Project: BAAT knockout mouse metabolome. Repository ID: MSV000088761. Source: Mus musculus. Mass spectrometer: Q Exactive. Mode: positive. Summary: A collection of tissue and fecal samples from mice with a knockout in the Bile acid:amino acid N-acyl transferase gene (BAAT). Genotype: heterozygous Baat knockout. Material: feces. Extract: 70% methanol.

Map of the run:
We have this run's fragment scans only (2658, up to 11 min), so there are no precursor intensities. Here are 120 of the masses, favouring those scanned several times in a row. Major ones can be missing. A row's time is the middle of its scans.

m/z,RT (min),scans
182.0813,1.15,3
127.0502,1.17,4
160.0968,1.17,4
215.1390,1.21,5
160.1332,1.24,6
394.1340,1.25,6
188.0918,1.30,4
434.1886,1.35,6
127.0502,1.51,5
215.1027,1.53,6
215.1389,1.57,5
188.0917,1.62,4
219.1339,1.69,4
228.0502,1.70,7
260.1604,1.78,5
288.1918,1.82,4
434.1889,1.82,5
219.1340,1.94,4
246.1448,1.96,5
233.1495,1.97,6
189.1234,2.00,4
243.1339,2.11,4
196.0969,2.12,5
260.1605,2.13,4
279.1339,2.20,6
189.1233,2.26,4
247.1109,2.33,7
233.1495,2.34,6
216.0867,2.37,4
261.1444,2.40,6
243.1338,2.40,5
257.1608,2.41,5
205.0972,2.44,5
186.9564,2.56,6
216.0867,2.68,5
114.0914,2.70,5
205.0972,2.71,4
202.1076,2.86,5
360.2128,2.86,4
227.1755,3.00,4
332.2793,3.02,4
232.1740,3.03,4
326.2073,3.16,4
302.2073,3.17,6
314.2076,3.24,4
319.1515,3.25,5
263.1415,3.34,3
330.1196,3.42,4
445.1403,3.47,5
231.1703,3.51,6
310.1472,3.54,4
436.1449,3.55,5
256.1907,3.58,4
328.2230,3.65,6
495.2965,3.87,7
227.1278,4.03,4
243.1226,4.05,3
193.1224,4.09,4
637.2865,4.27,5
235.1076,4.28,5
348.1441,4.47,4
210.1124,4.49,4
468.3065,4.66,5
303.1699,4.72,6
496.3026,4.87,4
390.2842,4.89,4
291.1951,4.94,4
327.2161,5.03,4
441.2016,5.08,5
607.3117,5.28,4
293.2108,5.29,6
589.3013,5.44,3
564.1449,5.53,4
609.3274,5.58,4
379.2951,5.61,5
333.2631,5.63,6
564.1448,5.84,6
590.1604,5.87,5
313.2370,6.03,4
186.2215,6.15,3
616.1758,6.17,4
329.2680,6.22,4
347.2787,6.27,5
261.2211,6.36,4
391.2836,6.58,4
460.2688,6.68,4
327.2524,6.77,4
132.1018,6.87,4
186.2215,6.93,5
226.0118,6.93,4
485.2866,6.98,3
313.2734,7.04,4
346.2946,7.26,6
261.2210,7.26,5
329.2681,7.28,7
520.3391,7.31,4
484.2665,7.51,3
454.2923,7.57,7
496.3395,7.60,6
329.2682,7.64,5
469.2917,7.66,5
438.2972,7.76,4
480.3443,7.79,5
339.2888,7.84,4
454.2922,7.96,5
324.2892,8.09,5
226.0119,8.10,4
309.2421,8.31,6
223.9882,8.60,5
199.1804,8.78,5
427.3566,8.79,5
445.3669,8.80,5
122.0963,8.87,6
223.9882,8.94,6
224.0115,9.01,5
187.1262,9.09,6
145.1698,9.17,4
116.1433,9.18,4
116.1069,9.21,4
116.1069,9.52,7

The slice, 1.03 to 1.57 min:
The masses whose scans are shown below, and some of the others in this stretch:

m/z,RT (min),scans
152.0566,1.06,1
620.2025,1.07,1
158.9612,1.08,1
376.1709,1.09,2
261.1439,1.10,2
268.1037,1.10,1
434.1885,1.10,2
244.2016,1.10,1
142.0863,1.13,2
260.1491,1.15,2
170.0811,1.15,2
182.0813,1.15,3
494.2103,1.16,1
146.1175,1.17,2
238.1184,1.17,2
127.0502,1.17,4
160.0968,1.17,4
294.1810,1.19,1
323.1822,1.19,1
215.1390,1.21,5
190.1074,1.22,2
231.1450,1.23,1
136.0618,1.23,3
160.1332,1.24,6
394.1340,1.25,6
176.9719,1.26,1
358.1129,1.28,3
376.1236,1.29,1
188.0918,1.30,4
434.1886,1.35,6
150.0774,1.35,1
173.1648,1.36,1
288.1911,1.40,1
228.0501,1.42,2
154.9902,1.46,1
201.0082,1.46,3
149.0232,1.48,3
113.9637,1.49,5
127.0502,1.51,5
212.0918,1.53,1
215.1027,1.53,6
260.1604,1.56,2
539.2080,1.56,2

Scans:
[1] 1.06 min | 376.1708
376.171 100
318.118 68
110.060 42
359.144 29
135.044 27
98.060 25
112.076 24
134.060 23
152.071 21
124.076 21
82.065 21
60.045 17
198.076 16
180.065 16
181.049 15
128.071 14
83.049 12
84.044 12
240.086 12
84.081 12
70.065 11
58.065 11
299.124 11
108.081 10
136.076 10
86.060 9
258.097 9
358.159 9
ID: C15H26N3O8+; most likely C15H22N2O8 as [M+NH4]+. No structure assigned.
Peak formulas, by exact mass:
- 58.065 C3H8N+
- 60.045 C2H6NO+
- 70.065 C4H8N+
- 82.065 C5H8N+
- 83.049 C5H7O+
- 84.044 C4H6NO+
- 84.081 C5H10N+
- 86.060 C4H8NO+
- 98.060 C5H8NO+
- 108.081 C7H10N+
- 110.060 C6H8NO+
- 112.076 C6H10NO+
- 124.076 C7H10NO+
- 128.071 C6H10NO2+
- 134.060 C8H8NO+
- 135.044 C8H7O2+
- 136.076 C8H10NO+
- 152.071 C8H10NO2+
- 180.065 C9H10NO3+ (loss of C6H16N2O5)
- 181.049 C9H9O4+ (loss of C6H17N3O4)
- 198.076 C9H12NO4+ (loss of C6H14N2O4)
- 240.086 C11H14NO5+ (loss of C4H12N2O3)
- 258.097 C11H16NO6+ (loss of C4H10N2O2)
- 299.124 C13H19N2O6+ (loss of C2H7NO2)
- 318.118 C13H20NO8+ (loss of C2H6N2)
- 359.144 C15H23N2O8+ (loss of NH3)
- 376.171 C15H26N3O8+ (precursor)

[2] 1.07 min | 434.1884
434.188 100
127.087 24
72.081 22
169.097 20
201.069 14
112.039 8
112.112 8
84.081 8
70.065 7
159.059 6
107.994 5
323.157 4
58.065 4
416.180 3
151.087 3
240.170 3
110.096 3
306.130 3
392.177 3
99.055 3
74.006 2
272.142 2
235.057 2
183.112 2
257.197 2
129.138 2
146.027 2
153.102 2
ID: C17H32N5O4S2+; most likely C17H31N5O4S2 as [M+H]+. No structure assigned. Class: Carboxylic acids and derivatives.
Peak formulas, by exact mass:
- 58.065 C3H8N+
- 70.065 C4H8N+
- 72.081 C4H10N+
- 74.006 C2H4NS+
- 84.081 C5H10N+
- 99.055 C4H7N2O+
- 107.994 C2H6NS2+
- 110.096 C7H12N+
- 112.039 C5H6NO2+
- 112.112 C7H14N+
- 127.087 C6H11N2O+
- 129.138 C7H17N2+
- 146.027 C5H8NO2S+
- 151.087 C8H11N2O+
- 153.102 C8H13N2O+
- 159.059 C6H11N2OS+
- 169.097 C8H13N2O2+
- 183.112 C9H15N2O2+
- 240.170 C12H22N3O2+ (loss of C5H10N2O2S2)
- 257.197 C12H25N4O2+ (loss of C5H7NO2S2)
- 272.142 C12H22N3O2S+ (loss of C5H10N2O2S)
- 306.130 C12H24N3O2S2+ (loss of C5H8N2O2)
- 323.157 C12H27N4O2S2+ (loss of C5H5NO2)
- 392.177 C15H30N5O3S2+ (loss of C2H2O)
- 434.188 C17H32N5O4S2+ (precursor)

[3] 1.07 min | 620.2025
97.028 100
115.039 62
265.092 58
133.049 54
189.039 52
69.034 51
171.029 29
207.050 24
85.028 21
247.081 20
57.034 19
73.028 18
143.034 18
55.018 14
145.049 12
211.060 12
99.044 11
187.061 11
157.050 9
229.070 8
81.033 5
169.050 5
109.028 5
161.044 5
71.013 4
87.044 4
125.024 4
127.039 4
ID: C22H38NO19+; most likely C22H34O19 as [M+NH4]+. No structure assigned. Class: Organooxygen compounds.
Possible structures for C22H34O19 [M+NH4]+ (probability):
- Ribocitrin, O=C(O)CCC(CC(=O)O)(OC1OC(CO)C(OC2OC(CO)C(O)C2OC2OC(CO)C(O)C2O)C1O)C(=O)O 0.43
- O=C(O)CCC(CC(=O)O)(OC1OC(CO)C(OC2OC(CO)C(O)C2O)C1OC1OC(CO)C(O)C1O)C(=O)O 0.11
- none of these 0.46
Peak formulas, by exact mass:
- 55.018 C3H3O+
- 57.034 C3H5O+
- 69.034 C4H5O+
- 71.013 C3H3O2+
- 73.028 C3H5O2+
- 81.033 C5H5O+
- 85.028 C4H5O2+
- 87.044 C4H7O2+
- 97.028 C5H5O2+
- 99.044 C5H7O2+
- 109.028 C6H5O2+
- 115.039 C5H7O3+
- 133.049 C5H9O4+
- 143.034 C6H7O4+
- 145.049 C6H9O4+
- 157.050 C7H9O4+
- 161.044 C6H9O5+
- 169.050 C8H9O4+
- 171.029 C7H7O5+
- 187.061 C8H11O5+
- 189.039 C7H9O6+
- 207.050 C7H11O7+
- 211.060 C10H11O5+
- 229.070 C10H13O6+
- 247.081 C10H15O7+
- 265.092 C10H17O8+

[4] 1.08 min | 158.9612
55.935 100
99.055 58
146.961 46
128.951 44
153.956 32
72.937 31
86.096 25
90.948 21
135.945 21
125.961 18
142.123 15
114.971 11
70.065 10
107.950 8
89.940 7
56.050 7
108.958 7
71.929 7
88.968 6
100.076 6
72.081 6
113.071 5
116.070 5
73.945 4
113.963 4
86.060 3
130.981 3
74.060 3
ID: Reads as inorganic or metal-containing ion.

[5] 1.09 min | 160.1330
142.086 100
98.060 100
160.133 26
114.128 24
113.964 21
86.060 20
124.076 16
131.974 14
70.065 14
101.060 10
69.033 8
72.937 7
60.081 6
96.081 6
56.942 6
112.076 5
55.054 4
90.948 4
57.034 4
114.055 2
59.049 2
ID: The ion is C8H18NO2+. Class: Carboxylic acids and derivatives.
Peak formulas, by exact mass:
- 60.081 C3H10N+ (loss of C5H8O2)
- 69.033 C4H5O+
- 70.065 C4H8N+ (loss of C4H10O2)
- 86.060 C4H8NO+ (loss of C4H10O)
- 96.081 C6H10N+
- 98.060 C5H8NO+
- 101.060 C5H9O2+ (loss of C3H9N)
- 112.076 C6H10NO+
- 114.128 C7H16N+ (loss of CH2O2)
- 160.133 C8H18NO2+ (precursor)

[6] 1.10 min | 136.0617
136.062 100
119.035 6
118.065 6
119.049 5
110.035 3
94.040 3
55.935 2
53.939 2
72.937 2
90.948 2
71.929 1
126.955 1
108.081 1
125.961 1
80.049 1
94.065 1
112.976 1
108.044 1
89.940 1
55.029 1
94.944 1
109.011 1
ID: The ion is C5H6N5+.

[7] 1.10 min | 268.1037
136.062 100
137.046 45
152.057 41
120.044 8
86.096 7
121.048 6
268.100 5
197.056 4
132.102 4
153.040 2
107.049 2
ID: [M+H]+ of C10H13N5O4; best candidate, uncertain: Adenosine, Nc1ncnc2c1ncn2C1OC(CO)C(O)C1O. Class: Purine nucleosides.
Possible structures for C10H13N5O4 [M+H]+ (probability):
- Adenosine, Nc1ncnc2c1ncn2C1OC(CO)C(O)C1O 0.66
- none of these 0.34
Peak formulas, by exact mass:
- 120.044 C7H6NO+ (loss of C3H8N4O3)
- 136.062 C5H6N5+ (loss of C5H8O4)
- 137.046 C5H5N4O+ (loss of C5H9NO3)
- 152.057 C5H6N5O+ (loss of C5H8O3)
- 197.056 C8H9N2O4+ (loss of C2H5N3)

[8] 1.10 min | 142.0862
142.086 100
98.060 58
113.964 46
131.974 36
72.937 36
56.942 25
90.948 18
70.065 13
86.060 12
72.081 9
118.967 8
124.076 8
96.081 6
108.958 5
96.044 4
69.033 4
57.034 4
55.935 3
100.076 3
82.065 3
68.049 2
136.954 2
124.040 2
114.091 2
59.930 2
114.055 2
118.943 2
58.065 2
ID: The ion is C7H12NO2+.

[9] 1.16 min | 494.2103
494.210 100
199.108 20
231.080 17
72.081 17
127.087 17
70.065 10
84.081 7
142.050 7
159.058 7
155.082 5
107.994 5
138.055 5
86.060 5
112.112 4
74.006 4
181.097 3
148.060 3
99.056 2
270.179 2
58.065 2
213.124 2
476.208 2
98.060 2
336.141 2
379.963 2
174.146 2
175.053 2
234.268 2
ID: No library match. Ranked ion formulas (unconfirmed): C27H32N3O4S+ 0.38. Fragments with one fitting formula: 155.082 C7H11N2O2+, 142.050 C6H8NO3+, 138.055 C7H8NO2+, 127.087 C6H11N2O+, 112.112 C7H14N+, 99.056 C4H7N2O+, 98.060 C5H8NO+, 86.060 C4H8NO+, 84.081 C5H10N+, 72.081 C4H10N+, 70.065 C4H8N+, 58.065 C3H8N+. Often a marker: 84.081 (lysine or pipecolate immonium), 70.065 (proline immonium); isomers are possible.

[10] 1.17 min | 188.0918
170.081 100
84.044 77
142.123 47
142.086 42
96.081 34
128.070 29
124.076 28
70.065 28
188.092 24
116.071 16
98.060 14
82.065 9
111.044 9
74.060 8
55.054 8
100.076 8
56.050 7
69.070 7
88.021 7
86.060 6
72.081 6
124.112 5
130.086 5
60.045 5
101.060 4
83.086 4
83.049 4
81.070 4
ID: C8H14NO4+; most likely C8H13NO4 as [M+H]+. No structure assigned.
Peak formulas, by exact mass:
- 55.054 C4H7+ (loss of C4H7NO4)
- 56.050 C3H6N+ (loss of C5H8O4)
- 60.045 C2H6NO+ (loss of C6H8O3)
- 69.070 C5H9+ (loss of C3H5NO4)
- 70.065 C4H8N+ (loss of C4H6O4)
- 72.081 C4H10N+ (loss of C4H4O4)
- 74.060 C3H8NO+ (loss of C5H6O3)
- 82.065 C5H8N+ (loss of C3H6O4)
- 83.086 C6H11+ (loss of C2H3NO4)
- 84.044 C4H6NO+ (loss of C4H8O3)
- 86.060 C4H8NO+ (loss of C4H6O3)
- 96.081 C6H10N+ (loss of C2H4O4)
- 98.060 C5H8NO+ (loss of C3H6O3)
- 100.076 C5H10NO+ (loss of C3H4O3)
- 101.060 C5H9O2+ (loss of C3H5NO2)
- 111.044 C6H7O2+ (loss of C2H7NO2)
- 116.071 C5H10NO2+ (loss of C3H4O2)
- 124.076 C7H10NO+ (loss of CH2O2 + H2O)
- 128.070 C6H10NO2+ (loss of C2H4O2)
- 130.086 C6H12NO2+ (loss of C2H2O2)
- 142.086 C7H12NO2+ (loss of CH2O2)
- 170.081 C8H12NO3+ (loss of H2O)
- 188.092 C8H14NO4+ (precursor)

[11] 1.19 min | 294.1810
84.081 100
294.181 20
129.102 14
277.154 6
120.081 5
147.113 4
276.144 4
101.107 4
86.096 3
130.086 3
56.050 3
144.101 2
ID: [M+H]+ of C15H23N3O3; a weak lead is Lysylphenylalanine, NCCCCC(N)C(=O)NC(Cc1ccccc1)C(=O)O or something close to it. Class: Carboxylic acids and derivatives.
Peak formulas, by exact mass:
- 84.081 C5H10N+
- 120.081 C8H10N+ (loss of C7H14N2O3)
- 129.102 C6H13N2O+ (loss of C9H11NO2)
- 147.113 C6H15N2O2+ (loss of C9H9NO)
- 277.154 C15H21N2O3+ (loss of NH3)
- 294.181 C15H24N3O3+ (precursor)

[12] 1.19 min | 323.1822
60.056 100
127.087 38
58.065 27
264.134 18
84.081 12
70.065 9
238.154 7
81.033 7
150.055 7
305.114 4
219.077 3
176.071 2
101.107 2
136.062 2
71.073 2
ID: Tentative composition C14H23N6O3+.
Peak formulas, by exact mass:
- 58.065 C3H8N+
- 70.065 C4H8N+
- 81.033 C5H5O+
- 84.081 C5H10N+
- 127.087 C6H11N2O+ (loss of C8H12N4O2)
- 150.055 C8H8NO2+ (loss of C6H15N5O)
- 238.154 C12H20N3O2+ (loss of C2H3N3O)
- 264.134 C13H18N3O3+ (loss of CH5N3)

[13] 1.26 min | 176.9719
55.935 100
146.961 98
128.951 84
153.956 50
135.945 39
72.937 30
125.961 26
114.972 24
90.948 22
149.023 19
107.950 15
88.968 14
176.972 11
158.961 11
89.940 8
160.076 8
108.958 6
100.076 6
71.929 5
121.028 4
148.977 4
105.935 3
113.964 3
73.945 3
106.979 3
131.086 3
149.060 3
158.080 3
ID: Reads as inorganic or metal-containing ion.

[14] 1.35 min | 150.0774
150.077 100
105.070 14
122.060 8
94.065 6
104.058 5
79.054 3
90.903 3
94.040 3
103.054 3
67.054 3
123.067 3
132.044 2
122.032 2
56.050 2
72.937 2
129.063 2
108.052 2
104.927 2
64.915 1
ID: The ion is C6H8N5+.

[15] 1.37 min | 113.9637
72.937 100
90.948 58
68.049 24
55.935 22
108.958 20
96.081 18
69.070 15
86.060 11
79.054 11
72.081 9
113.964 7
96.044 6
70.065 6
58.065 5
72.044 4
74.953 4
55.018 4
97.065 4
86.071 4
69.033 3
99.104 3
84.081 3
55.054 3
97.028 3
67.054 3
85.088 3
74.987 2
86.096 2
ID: Reads as iron adduct ion (FeC2H4NO+).

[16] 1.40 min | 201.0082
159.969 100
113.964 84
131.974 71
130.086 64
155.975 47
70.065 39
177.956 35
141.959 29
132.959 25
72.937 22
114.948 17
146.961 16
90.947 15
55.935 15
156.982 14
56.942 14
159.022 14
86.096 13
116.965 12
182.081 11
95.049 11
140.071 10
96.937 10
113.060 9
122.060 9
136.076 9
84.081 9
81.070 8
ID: Reads as inorganic or metal-containing ion.

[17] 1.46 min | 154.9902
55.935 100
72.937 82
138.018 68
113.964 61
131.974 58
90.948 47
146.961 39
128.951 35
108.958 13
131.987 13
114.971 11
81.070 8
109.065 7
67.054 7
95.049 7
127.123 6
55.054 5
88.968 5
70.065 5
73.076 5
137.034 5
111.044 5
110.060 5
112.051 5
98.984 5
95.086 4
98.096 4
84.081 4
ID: Reads as inorganic or metal-containing ion.

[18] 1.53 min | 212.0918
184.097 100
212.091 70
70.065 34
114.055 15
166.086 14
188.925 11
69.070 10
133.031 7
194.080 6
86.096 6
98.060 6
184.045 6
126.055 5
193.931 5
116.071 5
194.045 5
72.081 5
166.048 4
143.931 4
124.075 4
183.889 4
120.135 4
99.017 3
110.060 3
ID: [M+H-H2O]+ of C10H15NO5; best candidate, uncertain: 1-(4-carboxybutanoyl)pyrrolidine-2-carboxylic acid, O=C(O)CCCC(=O)N1CCCC1C(=O)O.
Possible structures for C10H15NO5 [M+H-H2O]+ (probability):
- 1-(4-carboxybutanoyl)pyrrolidine-2-carboxylic acid, O=C(O)CCCC(=O)N1CCCC1C(=O)O 0.63
- none of these 0.37
Peak formulas, by exact mass:
- 69.070 C5H9+ (loss of C5H5NO4)
- 70.065 C4H8N+ (loss of C6H6O4)
- 72.081 C4H10N+ (loss of C6H4O4)
- 98.060 C5H8NO+ (loss of C5H6O3)
- 114.055 C5H8NO2+ (loss of C5H6O2)
- 116.071 C5H10NO2+ (loss of C5H4O2)
- 126.055 C6H8NO2+ (loss of C4H6O2)
- 166.086 C9H12NO2+ (loss of CH2O2)
- 184.097 C9H14NO3+ (loss of CO)
- 194.080 C10H12NO3+ (loss of H2O)
- 212.091 C10H14NO4+ (precursor)

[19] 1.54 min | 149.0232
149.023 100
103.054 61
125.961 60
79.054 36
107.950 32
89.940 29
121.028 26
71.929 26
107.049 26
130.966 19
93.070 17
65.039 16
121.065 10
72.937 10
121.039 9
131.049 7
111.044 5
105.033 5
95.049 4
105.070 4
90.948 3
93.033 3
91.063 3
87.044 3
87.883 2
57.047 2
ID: Reads as inorganic or metal-containing ion.

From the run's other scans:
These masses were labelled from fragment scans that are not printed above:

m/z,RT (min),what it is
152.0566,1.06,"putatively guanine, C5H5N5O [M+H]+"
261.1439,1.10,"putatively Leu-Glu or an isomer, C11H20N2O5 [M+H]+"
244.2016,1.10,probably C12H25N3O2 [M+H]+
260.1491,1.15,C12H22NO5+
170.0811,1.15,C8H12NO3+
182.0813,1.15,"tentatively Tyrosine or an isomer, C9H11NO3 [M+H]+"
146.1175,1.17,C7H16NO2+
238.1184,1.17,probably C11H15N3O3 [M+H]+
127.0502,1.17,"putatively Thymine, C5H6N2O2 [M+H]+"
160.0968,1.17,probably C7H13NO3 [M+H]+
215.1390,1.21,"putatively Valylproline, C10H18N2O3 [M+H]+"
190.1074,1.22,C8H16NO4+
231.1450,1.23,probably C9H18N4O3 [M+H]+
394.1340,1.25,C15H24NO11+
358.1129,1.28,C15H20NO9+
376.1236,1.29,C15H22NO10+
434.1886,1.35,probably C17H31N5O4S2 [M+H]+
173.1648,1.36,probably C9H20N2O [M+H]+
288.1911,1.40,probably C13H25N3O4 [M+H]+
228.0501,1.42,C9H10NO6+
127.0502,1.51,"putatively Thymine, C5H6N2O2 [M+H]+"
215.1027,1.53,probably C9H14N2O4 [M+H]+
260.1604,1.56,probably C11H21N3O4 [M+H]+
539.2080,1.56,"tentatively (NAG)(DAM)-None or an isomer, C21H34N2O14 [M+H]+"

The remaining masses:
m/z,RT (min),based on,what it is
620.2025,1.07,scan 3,probably C22H34O19 [M+NH4]+
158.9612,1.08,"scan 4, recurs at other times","probably an inorganic or metal-containing ion (perhaps background, or a peak's tail)"
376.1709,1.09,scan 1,probably C15H22N2O8 [M+NH4]+
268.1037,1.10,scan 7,"tentatively Adenosine, C10H13N5O4 [M+H]+"
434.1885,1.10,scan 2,probably C17H31N5O4S2 [M+H]+
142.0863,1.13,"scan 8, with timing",probably [M+H-H2O]+ of the molecule that gives 160.0968 (C7H13NO3)
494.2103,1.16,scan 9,unassigned
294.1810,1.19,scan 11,"tentatively Lysylphenylalanine or an isomer, C15H23N3O3 [M+H]+"
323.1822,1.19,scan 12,tentatively C14H23N6O3+
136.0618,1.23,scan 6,probably C5H6N5+
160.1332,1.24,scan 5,C8H18NO2+
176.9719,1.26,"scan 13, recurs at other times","probably an inorganic or metal-containing ion (perhaps background, or a peak's tail)"
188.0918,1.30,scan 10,probably C8H13NO4 [M+H]+
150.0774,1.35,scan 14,probably C6H8N5+
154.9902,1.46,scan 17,probably an inorganic or metal-containing ion
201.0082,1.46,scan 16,probably an inorganic or metal-containing ion
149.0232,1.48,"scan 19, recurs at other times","probably an inorganic or metal-containing ion (perhaps background, or a peak's tail)"
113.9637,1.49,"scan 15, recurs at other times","probably an iron adduct ion (perhaps background, or a peak's tail)"
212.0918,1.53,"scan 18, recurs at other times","tentatively 1-(4-carboxybutanoyl)pyrrolidine-2-carboxylic acid, C10H15NO5 [M+H-H2O]+ (perhaps background, or a peak's tail)"

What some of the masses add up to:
- At 1.17 min, 2 masses probably come from one molecule, C7H13NO3: 160.0968 [M+H]+ and 142.0863 [M+H-H2O]+.